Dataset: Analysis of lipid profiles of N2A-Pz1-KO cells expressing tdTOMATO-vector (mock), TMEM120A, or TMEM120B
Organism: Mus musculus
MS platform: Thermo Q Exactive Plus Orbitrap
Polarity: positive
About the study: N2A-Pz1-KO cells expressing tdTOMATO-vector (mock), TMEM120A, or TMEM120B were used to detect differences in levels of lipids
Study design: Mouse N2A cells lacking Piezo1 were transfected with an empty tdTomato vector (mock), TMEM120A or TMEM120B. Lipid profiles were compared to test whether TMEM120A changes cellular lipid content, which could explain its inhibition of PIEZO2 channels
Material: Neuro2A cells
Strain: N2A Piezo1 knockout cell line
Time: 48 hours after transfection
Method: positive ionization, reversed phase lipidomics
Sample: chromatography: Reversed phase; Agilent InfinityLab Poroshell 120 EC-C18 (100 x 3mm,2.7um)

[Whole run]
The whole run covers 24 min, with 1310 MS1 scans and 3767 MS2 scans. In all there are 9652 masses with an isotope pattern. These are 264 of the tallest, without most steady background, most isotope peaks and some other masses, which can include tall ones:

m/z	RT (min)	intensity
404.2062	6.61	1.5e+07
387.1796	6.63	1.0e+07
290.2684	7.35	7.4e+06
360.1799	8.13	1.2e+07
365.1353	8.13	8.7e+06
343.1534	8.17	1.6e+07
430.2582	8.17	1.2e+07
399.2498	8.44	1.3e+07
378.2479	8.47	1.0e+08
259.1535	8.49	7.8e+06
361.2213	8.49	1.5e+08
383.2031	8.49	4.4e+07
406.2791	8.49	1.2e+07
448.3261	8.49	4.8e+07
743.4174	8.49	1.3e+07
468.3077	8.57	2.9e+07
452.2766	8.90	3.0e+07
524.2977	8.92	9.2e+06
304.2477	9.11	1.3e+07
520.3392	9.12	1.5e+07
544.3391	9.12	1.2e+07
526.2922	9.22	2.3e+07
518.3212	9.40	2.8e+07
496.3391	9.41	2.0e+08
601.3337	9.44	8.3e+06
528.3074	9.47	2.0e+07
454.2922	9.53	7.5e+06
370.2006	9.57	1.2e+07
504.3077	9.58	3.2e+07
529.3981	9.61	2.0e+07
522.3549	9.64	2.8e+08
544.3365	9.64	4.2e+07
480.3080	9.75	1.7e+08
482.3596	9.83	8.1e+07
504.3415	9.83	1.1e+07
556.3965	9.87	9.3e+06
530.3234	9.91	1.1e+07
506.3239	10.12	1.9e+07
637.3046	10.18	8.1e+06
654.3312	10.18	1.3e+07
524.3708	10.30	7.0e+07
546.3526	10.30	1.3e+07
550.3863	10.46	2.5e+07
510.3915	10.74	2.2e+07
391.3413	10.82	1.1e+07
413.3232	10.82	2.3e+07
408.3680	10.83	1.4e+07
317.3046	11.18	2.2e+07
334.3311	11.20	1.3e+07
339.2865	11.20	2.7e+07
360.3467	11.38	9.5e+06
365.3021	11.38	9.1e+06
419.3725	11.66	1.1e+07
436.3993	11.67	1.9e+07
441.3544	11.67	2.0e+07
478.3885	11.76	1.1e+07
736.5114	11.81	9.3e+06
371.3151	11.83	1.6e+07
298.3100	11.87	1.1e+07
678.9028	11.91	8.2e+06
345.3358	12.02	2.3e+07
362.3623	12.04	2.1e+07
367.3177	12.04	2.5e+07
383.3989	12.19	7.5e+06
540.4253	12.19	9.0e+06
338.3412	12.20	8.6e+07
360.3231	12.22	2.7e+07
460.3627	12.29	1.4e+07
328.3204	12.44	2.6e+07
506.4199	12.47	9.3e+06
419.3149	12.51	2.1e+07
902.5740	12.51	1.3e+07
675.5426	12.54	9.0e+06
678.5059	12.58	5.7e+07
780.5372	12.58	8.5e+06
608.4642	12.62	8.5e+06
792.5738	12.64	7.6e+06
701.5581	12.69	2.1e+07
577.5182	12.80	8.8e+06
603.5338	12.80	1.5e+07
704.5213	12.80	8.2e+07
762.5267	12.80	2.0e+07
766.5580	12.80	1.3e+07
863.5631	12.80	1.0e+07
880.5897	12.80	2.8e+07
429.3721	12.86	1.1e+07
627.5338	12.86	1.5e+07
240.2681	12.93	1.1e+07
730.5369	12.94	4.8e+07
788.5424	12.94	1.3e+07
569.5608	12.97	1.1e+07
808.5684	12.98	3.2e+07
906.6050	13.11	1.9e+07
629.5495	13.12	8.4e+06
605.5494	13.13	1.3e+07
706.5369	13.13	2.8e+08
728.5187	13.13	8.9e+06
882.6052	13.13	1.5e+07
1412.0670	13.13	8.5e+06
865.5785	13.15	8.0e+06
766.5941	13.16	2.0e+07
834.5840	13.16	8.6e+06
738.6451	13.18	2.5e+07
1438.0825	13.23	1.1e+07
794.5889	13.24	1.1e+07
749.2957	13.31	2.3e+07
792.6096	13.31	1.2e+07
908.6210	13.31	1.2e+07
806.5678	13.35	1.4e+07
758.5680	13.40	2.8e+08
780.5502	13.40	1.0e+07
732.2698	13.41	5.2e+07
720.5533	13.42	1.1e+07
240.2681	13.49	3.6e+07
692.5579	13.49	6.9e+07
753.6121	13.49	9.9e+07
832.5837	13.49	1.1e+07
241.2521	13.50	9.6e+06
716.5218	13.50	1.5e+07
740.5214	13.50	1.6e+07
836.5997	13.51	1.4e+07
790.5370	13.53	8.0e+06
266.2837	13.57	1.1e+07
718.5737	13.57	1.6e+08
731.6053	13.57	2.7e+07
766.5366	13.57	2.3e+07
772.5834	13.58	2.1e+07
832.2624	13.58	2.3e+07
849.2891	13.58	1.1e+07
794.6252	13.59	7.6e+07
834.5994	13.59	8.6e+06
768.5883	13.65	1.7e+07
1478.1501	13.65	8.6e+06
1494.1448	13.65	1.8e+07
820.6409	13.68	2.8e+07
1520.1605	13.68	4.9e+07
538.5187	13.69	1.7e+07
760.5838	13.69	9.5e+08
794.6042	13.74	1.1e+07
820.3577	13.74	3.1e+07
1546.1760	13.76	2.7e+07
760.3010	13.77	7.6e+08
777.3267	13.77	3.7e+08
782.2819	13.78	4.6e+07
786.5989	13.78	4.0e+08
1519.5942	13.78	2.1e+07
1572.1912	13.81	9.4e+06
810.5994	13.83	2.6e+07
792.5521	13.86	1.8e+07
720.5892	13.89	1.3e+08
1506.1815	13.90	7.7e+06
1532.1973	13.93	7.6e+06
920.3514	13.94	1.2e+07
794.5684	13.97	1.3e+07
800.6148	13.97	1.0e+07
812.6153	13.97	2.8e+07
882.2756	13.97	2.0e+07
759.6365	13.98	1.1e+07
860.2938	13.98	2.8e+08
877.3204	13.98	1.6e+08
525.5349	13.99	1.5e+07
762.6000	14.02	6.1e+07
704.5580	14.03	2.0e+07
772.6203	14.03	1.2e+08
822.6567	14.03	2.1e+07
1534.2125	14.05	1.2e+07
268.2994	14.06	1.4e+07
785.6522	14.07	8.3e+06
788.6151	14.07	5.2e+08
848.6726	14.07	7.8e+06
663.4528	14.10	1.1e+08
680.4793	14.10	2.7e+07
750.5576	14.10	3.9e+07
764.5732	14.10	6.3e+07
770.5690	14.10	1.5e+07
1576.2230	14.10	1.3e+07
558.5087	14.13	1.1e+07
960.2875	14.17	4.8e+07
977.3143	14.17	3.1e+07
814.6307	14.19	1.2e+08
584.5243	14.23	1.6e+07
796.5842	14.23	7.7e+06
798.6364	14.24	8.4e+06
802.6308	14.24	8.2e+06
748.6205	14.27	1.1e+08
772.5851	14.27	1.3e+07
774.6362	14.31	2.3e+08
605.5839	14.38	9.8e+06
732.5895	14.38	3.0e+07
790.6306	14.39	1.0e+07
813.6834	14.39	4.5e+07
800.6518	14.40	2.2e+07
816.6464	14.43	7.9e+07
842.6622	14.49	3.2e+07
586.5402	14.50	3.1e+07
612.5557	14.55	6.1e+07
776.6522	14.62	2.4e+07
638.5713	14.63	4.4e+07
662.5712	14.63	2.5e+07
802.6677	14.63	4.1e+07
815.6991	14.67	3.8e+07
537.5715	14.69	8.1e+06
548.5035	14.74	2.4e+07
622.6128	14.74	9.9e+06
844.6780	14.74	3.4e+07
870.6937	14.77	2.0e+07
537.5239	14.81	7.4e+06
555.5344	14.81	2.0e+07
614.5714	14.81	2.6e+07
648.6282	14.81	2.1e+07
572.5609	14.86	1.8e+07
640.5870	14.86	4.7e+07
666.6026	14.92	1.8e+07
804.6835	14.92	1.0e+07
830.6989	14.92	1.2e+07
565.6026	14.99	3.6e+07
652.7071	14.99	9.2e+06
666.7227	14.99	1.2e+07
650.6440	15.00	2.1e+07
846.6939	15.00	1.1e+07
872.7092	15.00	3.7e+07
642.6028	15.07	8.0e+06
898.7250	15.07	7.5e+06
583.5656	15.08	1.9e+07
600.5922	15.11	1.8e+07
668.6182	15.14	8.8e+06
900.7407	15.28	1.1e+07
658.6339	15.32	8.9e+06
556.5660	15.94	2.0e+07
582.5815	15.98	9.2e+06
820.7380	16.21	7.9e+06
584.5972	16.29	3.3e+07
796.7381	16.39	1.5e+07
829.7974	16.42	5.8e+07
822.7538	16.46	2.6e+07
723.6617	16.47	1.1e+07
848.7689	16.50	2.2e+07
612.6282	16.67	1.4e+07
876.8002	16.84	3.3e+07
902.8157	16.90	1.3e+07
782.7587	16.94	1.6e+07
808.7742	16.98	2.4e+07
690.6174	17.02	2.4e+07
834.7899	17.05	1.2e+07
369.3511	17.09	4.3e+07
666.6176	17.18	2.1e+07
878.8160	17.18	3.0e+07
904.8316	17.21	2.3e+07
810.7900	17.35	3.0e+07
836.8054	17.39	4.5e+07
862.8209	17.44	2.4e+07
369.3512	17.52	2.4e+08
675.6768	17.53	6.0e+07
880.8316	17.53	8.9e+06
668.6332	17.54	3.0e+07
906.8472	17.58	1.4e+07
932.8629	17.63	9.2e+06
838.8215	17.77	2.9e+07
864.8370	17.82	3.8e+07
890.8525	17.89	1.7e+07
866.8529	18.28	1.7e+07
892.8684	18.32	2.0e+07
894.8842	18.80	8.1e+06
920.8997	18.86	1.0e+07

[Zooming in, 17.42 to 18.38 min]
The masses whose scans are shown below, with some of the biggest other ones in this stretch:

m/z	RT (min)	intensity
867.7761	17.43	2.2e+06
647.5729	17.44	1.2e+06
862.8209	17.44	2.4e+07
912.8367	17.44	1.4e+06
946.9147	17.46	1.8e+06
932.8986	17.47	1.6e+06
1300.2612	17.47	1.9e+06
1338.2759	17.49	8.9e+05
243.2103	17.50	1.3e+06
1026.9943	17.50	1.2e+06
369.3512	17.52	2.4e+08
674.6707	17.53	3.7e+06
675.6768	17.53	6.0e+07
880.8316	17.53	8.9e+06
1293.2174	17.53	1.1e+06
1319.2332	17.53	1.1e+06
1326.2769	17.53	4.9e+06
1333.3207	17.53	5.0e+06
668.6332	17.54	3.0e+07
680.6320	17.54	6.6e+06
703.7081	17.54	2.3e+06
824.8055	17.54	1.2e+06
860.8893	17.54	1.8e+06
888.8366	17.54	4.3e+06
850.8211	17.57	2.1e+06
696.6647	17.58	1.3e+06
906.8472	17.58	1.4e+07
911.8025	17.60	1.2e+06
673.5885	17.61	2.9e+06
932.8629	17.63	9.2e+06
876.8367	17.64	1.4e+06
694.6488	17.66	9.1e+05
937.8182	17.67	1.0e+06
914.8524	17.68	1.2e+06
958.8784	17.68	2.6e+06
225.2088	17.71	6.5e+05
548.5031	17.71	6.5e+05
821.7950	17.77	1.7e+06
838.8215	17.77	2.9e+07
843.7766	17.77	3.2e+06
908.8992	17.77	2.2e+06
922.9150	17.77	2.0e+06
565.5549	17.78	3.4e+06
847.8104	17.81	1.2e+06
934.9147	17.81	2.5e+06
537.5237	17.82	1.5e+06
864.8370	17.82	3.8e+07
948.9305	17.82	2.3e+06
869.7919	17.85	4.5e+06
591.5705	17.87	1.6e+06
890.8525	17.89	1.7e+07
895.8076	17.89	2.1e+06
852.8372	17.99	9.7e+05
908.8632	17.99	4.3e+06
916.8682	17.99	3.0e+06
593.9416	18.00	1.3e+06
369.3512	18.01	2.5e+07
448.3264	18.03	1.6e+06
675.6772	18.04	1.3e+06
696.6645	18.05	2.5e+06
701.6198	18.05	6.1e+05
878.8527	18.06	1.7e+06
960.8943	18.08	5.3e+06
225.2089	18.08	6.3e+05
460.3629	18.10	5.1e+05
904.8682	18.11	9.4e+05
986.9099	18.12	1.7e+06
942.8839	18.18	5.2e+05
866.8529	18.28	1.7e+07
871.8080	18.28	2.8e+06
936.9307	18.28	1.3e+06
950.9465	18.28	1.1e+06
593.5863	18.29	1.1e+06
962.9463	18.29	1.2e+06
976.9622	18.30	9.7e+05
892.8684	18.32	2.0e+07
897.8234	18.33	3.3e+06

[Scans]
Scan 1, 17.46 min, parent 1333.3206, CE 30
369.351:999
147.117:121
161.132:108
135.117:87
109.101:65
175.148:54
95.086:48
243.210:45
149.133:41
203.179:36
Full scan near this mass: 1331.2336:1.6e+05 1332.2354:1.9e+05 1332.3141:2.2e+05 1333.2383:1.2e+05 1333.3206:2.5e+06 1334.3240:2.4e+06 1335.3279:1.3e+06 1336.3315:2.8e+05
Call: Small ions: 135.117 C10H15+, 109.101 C8H13+. No formula scored well. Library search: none.

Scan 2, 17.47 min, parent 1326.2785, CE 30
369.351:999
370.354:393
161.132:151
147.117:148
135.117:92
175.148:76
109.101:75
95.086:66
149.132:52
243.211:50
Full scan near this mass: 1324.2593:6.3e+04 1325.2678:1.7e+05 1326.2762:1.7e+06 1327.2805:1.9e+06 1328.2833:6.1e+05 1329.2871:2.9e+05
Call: Small ions: 135.117 C10H15+, 109.101 C8H13+, 95.086 C7H11+. No formula scored well. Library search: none.

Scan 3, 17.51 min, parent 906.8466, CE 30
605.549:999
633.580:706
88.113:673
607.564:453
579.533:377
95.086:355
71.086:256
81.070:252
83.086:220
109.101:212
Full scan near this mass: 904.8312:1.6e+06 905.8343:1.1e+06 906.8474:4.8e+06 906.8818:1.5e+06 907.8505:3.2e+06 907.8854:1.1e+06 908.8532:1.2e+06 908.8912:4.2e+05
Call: The ion is C57H112NO6+.

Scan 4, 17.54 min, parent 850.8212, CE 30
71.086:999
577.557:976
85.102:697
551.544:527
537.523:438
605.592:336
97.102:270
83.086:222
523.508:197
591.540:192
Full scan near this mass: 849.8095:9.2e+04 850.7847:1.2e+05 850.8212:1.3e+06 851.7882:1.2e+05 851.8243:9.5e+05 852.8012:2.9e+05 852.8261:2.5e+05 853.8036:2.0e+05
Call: Best ion formula, uncertain: C54H108NO5+.
Assigned peaks: 71.086 = C5H11+; 83.086 = C6H11+; 85.102 = C6H13+; 97.102 = C7H13+; 577.557 = C38H73O3+

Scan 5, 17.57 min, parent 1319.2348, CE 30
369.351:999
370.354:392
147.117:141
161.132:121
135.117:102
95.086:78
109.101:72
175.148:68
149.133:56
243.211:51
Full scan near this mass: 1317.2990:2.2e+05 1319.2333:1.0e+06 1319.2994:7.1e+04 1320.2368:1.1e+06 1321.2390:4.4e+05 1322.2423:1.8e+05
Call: Best ion formula, uncertain: C90H160NO4+. Another ion of the same compound would help confirm this.

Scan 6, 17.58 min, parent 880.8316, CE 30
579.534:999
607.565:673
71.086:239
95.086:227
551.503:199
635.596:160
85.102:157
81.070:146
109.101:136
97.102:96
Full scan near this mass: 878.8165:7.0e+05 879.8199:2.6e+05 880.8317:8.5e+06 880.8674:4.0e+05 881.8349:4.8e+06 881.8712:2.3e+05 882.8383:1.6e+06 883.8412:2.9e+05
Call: triacylglycerol; TG 52:0; C55H106O6; [M+NH4]+.
Assigned peaks: 71.086 = C5H11+; 81.070 = C6H9+; 85.102 = C6H13+; 95.086 = C7H11+; 97.102 = C7H13+; 109.101 = C8H13+

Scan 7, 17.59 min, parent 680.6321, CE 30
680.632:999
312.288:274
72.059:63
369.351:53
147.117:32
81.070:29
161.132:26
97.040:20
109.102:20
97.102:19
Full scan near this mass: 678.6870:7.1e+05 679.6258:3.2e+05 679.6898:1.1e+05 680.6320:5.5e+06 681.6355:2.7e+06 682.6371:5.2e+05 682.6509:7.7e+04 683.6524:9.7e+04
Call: Small ions: 109.102 C8H13+, 97.102 C7H13+, 97.040 C4H5N2O+, 81.070 C6H9+. No formula scored well. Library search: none.

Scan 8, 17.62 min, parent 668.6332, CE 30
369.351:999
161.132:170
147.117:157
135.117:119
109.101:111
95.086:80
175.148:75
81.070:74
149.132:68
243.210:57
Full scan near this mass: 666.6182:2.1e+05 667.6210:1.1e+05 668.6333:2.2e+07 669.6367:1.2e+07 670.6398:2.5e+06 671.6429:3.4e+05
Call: [M+NH4]+ of CE 18:1, C45H78O2 (rule-based lipid annotation).
Assigned peaks: 81.070 = C6H9+; 95.086 = C7H11+; 109.101 = C8H13+; 135.117 = C10H15+; 147.117 = C11H15+; 149.132 = C11H17+; 161.132 = C12H17+; 175.148 = C13H19+

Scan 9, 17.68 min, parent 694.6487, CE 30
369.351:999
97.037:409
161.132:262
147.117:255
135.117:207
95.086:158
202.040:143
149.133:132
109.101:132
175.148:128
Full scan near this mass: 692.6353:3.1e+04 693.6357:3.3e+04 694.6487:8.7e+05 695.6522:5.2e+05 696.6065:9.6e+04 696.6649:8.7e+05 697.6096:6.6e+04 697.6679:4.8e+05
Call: [M+NH4]+ of CE 20:2, C47H80O2 (rule-based lipid annotation).
Assigned peaks: 95.086 = C7H11+; 109.101 = C8H13+; 135.117 = C10H15+; 147.117 = C11H15+; 149.133 = C11H17+; 161.132 = C12H17+; 175.148 = C13H19+

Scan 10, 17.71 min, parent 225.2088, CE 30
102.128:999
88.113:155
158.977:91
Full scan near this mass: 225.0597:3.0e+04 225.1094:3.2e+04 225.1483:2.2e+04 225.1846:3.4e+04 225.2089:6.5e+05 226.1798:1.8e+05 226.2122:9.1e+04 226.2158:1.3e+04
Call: Small ions: 102.128 C6H16N+, 88.113 C5H14N+. No formula scored well. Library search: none.

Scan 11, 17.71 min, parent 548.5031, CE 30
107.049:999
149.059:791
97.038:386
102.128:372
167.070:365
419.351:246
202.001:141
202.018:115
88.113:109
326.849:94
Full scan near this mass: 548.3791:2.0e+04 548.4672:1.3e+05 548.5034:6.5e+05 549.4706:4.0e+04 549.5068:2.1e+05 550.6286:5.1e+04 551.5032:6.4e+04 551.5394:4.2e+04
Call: The ion is C35H66NO3+.
Assigned peaks: 107.049 = C7H7O+; 149.059 = C9H9O2+; 167.070 = C9H11O3+

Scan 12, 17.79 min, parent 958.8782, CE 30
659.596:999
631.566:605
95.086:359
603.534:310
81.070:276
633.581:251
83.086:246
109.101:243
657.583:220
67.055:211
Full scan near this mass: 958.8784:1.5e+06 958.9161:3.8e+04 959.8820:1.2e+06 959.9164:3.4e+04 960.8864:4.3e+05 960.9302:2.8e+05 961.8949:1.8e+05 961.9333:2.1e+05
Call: triacylglycerol; TG 58:3; C61H112O6; [M+NH4]+.
Assigned peaks: 67.055 = C5H7+; 81.070 = C6H9+; 83.086 = C6H11+; 95.086 = C7H11+; 109.101 = C8H13+; 631.566 = C41H75O4+; 657.583 = C43H77O4+

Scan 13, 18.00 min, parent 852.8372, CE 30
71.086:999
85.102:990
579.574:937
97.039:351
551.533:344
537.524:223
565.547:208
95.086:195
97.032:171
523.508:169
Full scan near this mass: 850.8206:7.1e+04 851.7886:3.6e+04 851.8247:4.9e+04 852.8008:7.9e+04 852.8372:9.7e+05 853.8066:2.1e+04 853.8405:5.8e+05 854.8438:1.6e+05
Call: Best ion formula, uncertain: C54H110NO5+.
Assigned peaks: 71.086 = C5H11+; 85.102 = C6H13+; 95.086 = C7H11+; 579.574 = C38H75O3+

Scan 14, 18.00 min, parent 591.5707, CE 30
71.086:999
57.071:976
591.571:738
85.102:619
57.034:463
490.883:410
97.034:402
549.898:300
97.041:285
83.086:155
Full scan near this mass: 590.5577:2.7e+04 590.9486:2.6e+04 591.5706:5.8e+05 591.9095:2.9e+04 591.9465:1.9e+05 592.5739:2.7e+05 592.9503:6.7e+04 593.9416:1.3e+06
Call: Small ions: 85.102 C6H13+, 83.086 C6H11+. No formula scored well. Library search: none.

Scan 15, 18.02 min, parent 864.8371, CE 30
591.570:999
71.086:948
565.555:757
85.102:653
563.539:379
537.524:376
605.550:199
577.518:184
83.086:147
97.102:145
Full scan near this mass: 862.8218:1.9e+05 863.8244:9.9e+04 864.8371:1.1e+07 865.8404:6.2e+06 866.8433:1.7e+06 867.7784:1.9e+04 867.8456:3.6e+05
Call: Best ion formula, uncertain: C55H110NO5+.

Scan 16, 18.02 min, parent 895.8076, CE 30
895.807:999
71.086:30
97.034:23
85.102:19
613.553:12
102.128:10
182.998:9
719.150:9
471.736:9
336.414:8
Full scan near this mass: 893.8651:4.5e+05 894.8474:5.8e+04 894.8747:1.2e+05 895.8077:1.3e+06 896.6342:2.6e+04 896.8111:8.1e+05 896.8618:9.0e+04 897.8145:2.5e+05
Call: The ion is C57H108NaO5+. Another ion of the same compound would help confirm this.

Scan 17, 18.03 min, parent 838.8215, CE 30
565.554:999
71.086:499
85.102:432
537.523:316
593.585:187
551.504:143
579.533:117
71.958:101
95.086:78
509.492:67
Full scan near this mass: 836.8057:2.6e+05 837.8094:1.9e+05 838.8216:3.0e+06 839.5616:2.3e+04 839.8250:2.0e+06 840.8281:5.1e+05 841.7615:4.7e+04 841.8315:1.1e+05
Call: The ion is C53H108NO5+.

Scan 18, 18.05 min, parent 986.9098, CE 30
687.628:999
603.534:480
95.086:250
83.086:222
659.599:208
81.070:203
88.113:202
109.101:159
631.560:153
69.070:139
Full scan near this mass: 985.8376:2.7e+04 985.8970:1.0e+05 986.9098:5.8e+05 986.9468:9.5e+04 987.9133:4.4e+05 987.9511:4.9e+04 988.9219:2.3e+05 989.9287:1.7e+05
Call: The ion is C63H120NO6+.

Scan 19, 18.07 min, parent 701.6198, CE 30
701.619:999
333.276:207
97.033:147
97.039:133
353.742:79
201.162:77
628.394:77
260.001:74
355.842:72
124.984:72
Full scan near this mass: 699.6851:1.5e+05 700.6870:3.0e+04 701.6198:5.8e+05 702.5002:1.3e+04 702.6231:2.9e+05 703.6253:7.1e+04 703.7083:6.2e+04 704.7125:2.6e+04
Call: The ion is C47H82NaO2+. Another ion of the same compound would help confirm this.

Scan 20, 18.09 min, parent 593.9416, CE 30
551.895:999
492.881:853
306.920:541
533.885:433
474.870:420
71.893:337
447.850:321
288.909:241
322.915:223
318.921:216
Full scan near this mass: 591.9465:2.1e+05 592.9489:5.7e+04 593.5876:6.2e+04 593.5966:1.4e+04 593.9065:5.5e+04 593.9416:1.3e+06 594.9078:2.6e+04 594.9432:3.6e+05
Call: Likely inorganic or metal-containing ion.

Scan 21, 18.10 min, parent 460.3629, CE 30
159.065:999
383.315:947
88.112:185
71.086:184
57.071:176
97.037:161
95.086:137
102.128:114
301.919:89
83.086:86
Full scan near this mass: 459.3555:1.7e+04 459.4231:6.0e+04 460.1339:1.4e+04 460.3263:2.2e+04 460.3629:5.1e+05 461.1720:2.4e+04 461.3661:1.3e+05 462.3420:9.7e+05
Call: Best ion formula, uncertain: C25H50NO6+.
Assigned peaks: 57.071 = C4H9+; 71.086 = C5H11+; 83.086 = C6H11+; 95.086 = C7H11+; 159.065 = C7H11O4+

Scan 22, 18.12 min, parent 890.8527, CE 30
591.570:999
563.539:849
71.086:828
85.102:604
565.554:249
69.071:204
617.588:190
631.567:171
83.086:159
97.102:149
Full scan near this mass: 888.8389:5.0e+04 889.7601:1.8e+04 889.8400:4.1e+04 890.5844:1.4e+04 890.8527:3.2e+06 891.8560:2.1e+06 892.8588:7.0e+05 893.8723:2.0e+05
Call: The ion is C57H112NO5+.

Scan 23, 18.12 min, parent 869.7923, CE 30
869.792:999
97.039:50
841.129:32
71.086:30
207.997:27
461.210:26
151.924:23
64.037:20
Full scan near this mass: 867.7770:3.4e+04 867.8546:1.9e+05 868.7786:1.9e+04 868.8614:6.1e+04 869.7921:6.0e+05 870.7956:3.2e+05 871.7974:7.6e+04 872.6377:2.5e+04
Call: Comes out with scan 15, and the two masses fit one molecule, C55H106O5, as [M+NH4]+ there and [M+Na]+ here. That would make the ion C55H106NaO5+.

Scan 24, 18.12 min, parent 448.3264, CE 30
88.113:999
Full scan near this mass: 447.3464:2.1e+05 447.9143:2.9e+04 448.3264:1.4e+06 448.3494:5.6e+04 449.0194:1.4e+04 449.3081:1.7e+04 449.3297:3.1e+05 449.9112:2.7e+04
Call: Small ions: 88.113 C5H14N+. Formula candidates: C23H46NO7+ 0.70. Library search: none.

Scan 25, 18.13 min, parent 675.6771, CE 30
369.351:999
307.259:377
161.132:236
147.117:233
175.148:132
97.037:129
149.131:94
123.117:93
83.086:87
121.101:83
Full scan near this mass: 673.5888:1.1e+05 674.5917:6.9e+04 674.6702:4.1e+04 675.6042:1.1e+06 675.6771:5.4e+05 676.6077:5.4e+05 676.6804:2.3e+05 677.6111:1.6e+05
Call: Small ions: 123.117 C9H15+, 121.101 C9H13+, 83.086 C6H11+. No formula scored well. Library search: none. The spectrum may be mixed.

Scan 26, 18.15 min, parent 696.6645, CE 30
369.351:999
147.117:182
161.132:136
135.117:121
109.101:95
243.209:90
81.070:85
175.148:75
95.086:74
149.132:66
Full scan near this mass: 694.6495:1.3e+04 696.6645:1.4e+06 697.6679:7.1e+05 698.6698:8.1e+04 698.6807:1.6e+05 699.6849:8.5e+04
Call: Level 3: CE 20:1 | C47H82O2 | [M+NH4]+.
Assigned peaks: 81.070 = C6H9+; 95.086 = C7H11+; 109.101 = C8H13+; 135.117 = C10H15+; 147.117 = C11H15+; 149.132 = C11H17+; 161.132 = C12H17+; 175.148 = C13H19+

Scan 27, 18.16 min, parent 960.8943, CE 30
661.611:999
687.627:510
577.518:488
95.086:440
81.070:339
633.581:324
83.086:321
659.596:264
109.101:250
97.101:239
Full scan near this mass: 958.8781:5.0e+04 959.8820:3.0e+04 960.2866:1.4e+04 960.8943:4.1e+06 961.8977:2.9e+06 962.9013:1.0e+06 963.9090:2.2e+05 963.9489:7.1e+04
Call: triacylglycerol; TG 58:2; C61H114O6; [M+NH4]+.
Assigned peaks: 81.070 = C6H9+; 83.086 = C6H11+; 95.086 = C7H11+; 97.101 = C7H13+; 109.101 = C8H13+

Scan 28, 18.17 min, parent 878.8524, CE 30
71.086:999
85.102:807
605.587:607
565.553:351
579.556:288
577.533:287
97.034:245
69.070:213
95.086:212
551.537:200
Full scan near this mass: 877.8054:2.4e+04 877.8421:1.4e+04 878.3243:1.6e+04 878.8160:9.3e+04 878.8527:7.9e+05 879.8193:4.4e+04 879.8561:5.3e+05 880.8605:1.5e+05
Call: Best ion formula, uncertain: C56H112NO5+.
Assigned peaks: 69.070 = C5H9+; 71.086 = C5H11+; 85.102 = C6H13+; 95.086 = C7H11+; 605.587 = C40H77O3+

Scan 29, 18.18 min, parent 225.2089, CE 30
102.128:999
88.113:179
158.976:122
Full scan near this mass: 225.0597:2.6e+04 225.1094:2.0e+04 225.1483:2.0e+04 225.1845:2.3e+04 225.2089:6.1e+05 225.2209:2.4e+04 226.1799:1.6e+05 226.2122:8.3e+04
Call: Small ions: 102.128 C6H16N+, 88.113 C5H14N+. No formula scored well. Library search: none.

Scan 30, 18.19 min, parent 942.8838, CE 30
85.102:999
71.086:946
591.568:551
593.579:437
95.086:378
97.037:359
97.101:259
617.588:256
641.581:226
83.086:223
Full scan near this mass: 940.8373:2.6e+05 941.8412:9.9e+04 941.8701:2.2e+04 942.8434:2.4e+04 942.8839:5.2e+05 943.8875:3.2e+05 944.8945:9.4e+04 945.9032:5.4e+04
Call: Best ion formula, uncertain: C61H116NO5+. Another ion of the same compound would help confirm this.
Assigned peaks: 71.086 = C5H11+; 83.086 = C6H11+; 85.102 = C6H13+; 95.086 = C7H11+; 97.101 = C7H13+; 617.588 = C41H77O3+

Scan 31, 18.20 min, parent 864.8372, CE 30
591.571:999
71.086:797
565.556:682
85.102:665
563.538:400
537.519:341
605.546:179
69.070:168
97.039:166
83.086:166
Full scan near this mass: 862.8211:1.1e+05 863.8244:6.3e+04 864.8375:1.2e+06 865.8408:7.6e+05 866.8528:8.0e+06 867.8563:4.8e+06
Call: The ion is C55H110NO5+.
Assigned peaks: 69.070 = C5H9+; 71.086 = C5H11+; 83.086 = C6H11+; 85.102 = C6H13+; 565.556 = C37H73O3+

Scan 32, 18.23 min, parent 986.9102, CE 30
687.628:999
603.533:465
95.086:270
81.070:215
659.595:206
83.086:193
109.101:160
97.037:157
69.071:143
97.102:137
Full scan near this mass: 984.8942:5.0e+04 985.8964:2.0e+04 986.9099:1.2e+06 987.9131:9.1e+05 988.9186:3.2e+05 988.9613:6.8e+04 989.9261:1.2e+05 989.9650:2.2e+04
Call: Lipid: TG 60:3 (C63H116O6, [M+NH4]+).
Assigned peaks: 69.071 = C5H9+; 81.070 = C6H9+; 83.086 = C6H11+; 95.086 = C7H11+; 97.102 = C7H13+; 109.101 = C8H13+

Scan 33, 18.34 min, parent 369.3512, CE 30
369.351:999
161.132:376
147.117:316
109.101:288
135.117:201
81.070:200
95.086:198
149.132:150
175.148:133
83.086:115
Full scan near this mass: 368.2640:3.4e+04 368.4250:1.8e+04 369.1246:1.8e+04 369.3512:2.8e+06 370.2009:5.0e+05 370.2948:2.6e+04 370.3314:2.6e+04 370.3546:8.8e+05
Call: [M+H-2H2O]+ of C27H48O2; a weak lead is 5-beta-cholestan-3-beta,6-beta-diol, CC(C)CCCC(C)C1CCC2C3CC(O)C4CC(O)CCC4(C)C3CCC12C or something close to it.
Assigned peaks: 81.070 = C6H9+; 83.086 = C6H11+; 95.086 = C7H11+; 109.101 = C8H13+; 135.117 = C10H15+; 147.117 = C11H15+; 149.132 = C11H17+; 161.132 = C12H17+; 175.148 = C13H19+; 369.351 = C27H45+ (precursor)

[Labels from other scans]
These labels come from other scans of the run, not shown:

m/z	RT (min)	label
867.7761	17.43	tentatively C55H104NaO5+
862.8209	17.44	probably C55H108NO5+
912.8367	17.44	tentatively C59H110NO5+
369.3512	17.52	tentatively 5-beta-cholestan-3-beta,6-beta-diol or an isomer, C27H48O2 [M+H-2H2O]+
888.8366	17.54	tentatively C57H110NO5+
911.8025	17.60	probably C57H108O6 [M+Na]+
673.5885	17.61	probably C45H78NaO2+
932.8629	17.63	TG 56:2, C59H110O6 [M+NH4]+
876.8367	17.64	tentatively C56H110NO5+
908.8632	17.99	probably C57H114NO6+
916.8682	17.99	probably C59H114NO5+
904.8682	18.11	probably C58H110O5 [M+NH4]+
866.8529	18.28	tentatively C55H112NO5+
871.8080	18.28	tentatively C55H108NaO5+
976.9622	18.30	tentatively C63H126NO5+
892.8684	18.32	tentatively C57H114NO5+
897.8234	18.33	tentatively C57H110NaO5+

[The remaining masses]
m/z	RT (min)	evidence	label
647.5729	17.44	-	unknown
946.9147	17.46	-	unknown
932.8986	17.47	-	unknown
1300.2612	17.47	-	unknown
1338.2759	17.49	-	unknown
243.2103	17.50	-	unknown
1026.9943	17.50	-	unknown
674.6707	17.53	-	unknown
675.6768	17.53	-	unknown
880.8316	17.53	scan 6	TG 52:0, C55H106O6 [M+NH4]+
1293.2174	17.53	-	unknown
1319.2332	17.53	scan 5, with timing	probably [2M+NH4]+ of the molecule that gives 668.6332 (CE 18:1)
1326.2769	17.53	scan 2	unknown
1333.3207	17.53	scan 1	unknown
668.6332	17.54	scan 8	CE 18:1, C45H78O2 [M+NH4]+
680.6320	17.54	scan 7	unknown
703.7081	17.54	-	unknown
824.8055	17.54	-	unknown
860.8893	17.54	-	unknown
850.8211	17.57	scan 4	tentatively C54H108NO5+
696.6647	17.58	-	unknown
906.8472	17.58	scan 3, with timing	probably [M+NH4]+ of the molecule that gives 911.8025 (C57H108O6)
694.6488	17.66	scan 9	CE 20:2, C47H80O2 [M+NH4]+
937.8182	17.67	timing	probably [M+Na]+ of the molecule that gives 932.8629 (TG 56:2)
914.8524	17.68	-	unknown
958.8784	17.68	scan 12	TG 58:3, C61H112O6 [M+NH4]+
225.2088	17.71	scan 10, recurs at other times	unknown (perhaps background, or a peak's tail)
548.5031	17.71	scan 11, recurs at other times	C35H66NO3+ (perhaps background, or a peak's tail)
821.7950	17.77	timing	probably [M+H]+ of the molecule that gives 838.8215 (C53H104O5)
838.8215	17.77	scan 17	probably C53H108NO5+, which with 821.7950 and 843.7766 fits [M+NH4]+ of C53H104O5
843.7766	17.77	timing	probably [M+Na]+ of the molecule that gives 838.8215 (C53H104O5)
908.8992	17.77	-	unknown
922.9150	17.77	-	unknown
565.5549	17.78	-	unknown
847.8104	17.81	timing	probably [M+H]+ of the molecule that gives 864.8370 (tentatively C55H106O5)
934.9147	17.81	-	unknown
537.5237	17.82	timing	probably an in-source fragment of the molecule that gives 864.8370 (tentatively C55H106O5)
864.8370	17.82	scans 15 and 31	tentatively C55H110NO5+, which with 847.8104, 869.7919 and 537.5237 fits [M+NH4]+ of C55H106O5
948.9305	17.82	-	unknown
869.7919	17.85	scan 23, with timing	probably [M+Na]+ of the molecule that gives 864.8370 (tentatively C55H106O5)
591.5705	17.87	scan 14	unknown
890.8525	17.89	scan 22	probably C57H112NO5+
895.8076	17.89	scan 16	probably C57H108NaO5+
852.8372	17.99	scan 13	tentatively C54H110NO5+
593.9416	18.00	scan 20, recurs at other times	probably an inorganic or metal-containing ion (perhaps background, or a peak's tail)
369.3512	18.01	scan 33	tentatively 5-beta-cholestan-3-beta,6-beta-diol or an isomer, C27H48O2 [M+H-2H2O]+
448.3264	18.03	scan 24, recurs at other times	unknown (perhaps background, or a peak's tail)
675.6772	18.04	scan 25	unknown
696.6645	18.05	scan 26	CE 20:1, C47H82O2 [M+NH4]+
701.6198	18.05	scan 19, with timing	probably [M+Na]+ of the molecule that gives 696.6645 (CE 20:1)
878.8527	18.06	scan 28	tentatively C56H112NO5+
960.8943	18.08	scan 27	TG 58:2, C61H114O6 [M+NH4]+
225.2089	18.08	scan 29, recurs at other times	unknown (perhaps background, or a peak's tail)
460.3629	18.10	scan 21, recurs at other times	tentatively C25H50NO6+ (perhaps background, or a peak's tail)
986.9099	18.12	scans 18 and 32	TG 60:3, C63H116O6 [M+NH4]+
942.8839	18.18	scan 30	tentatively C61H116NO5+
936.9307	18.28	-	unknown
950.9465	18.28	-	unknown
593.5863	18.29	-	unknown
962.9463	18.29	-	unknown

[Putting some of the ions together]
- At 17.54 min, 2 masses probably come from one molecule, CE 18:1 (C45H78O2): 668.6332 [M+NH4]+ and 1319.2332 [2M+NH4]+.
- At 17.60 min, 2 masses probably come from one molecule, C57H108O6: 911.8025 [M+Na]+ and 906.8472 [M+NH4]+.
- At 17.63 min, 2 masses probably come from one molecule, TG 56:2 (C59H110O6): 932.8629 [M+NH4]+ and 937.8182 [M+Na]+.
- At 17.77 min, 3 masses probably come from one molecule, C53H104O5: 838.8215 [M+NH4]+, 821.7950 [M+H]+ and 843.7766 [M+Na]+.
- At 17.82 min, 4 masses probably come from one molecule, C55H106O5: 864.8370 [M+NH4]+, 847.8104 [M+H]+, 869.7919 [M+Na]+ and 537.5237 fragment.
- At 18.05 min, 2 masses probably come from one molecule, CE 20:1 (C47H82O2): 696.6645 [M+NH4]+ and 701.6198 [M+Na]+.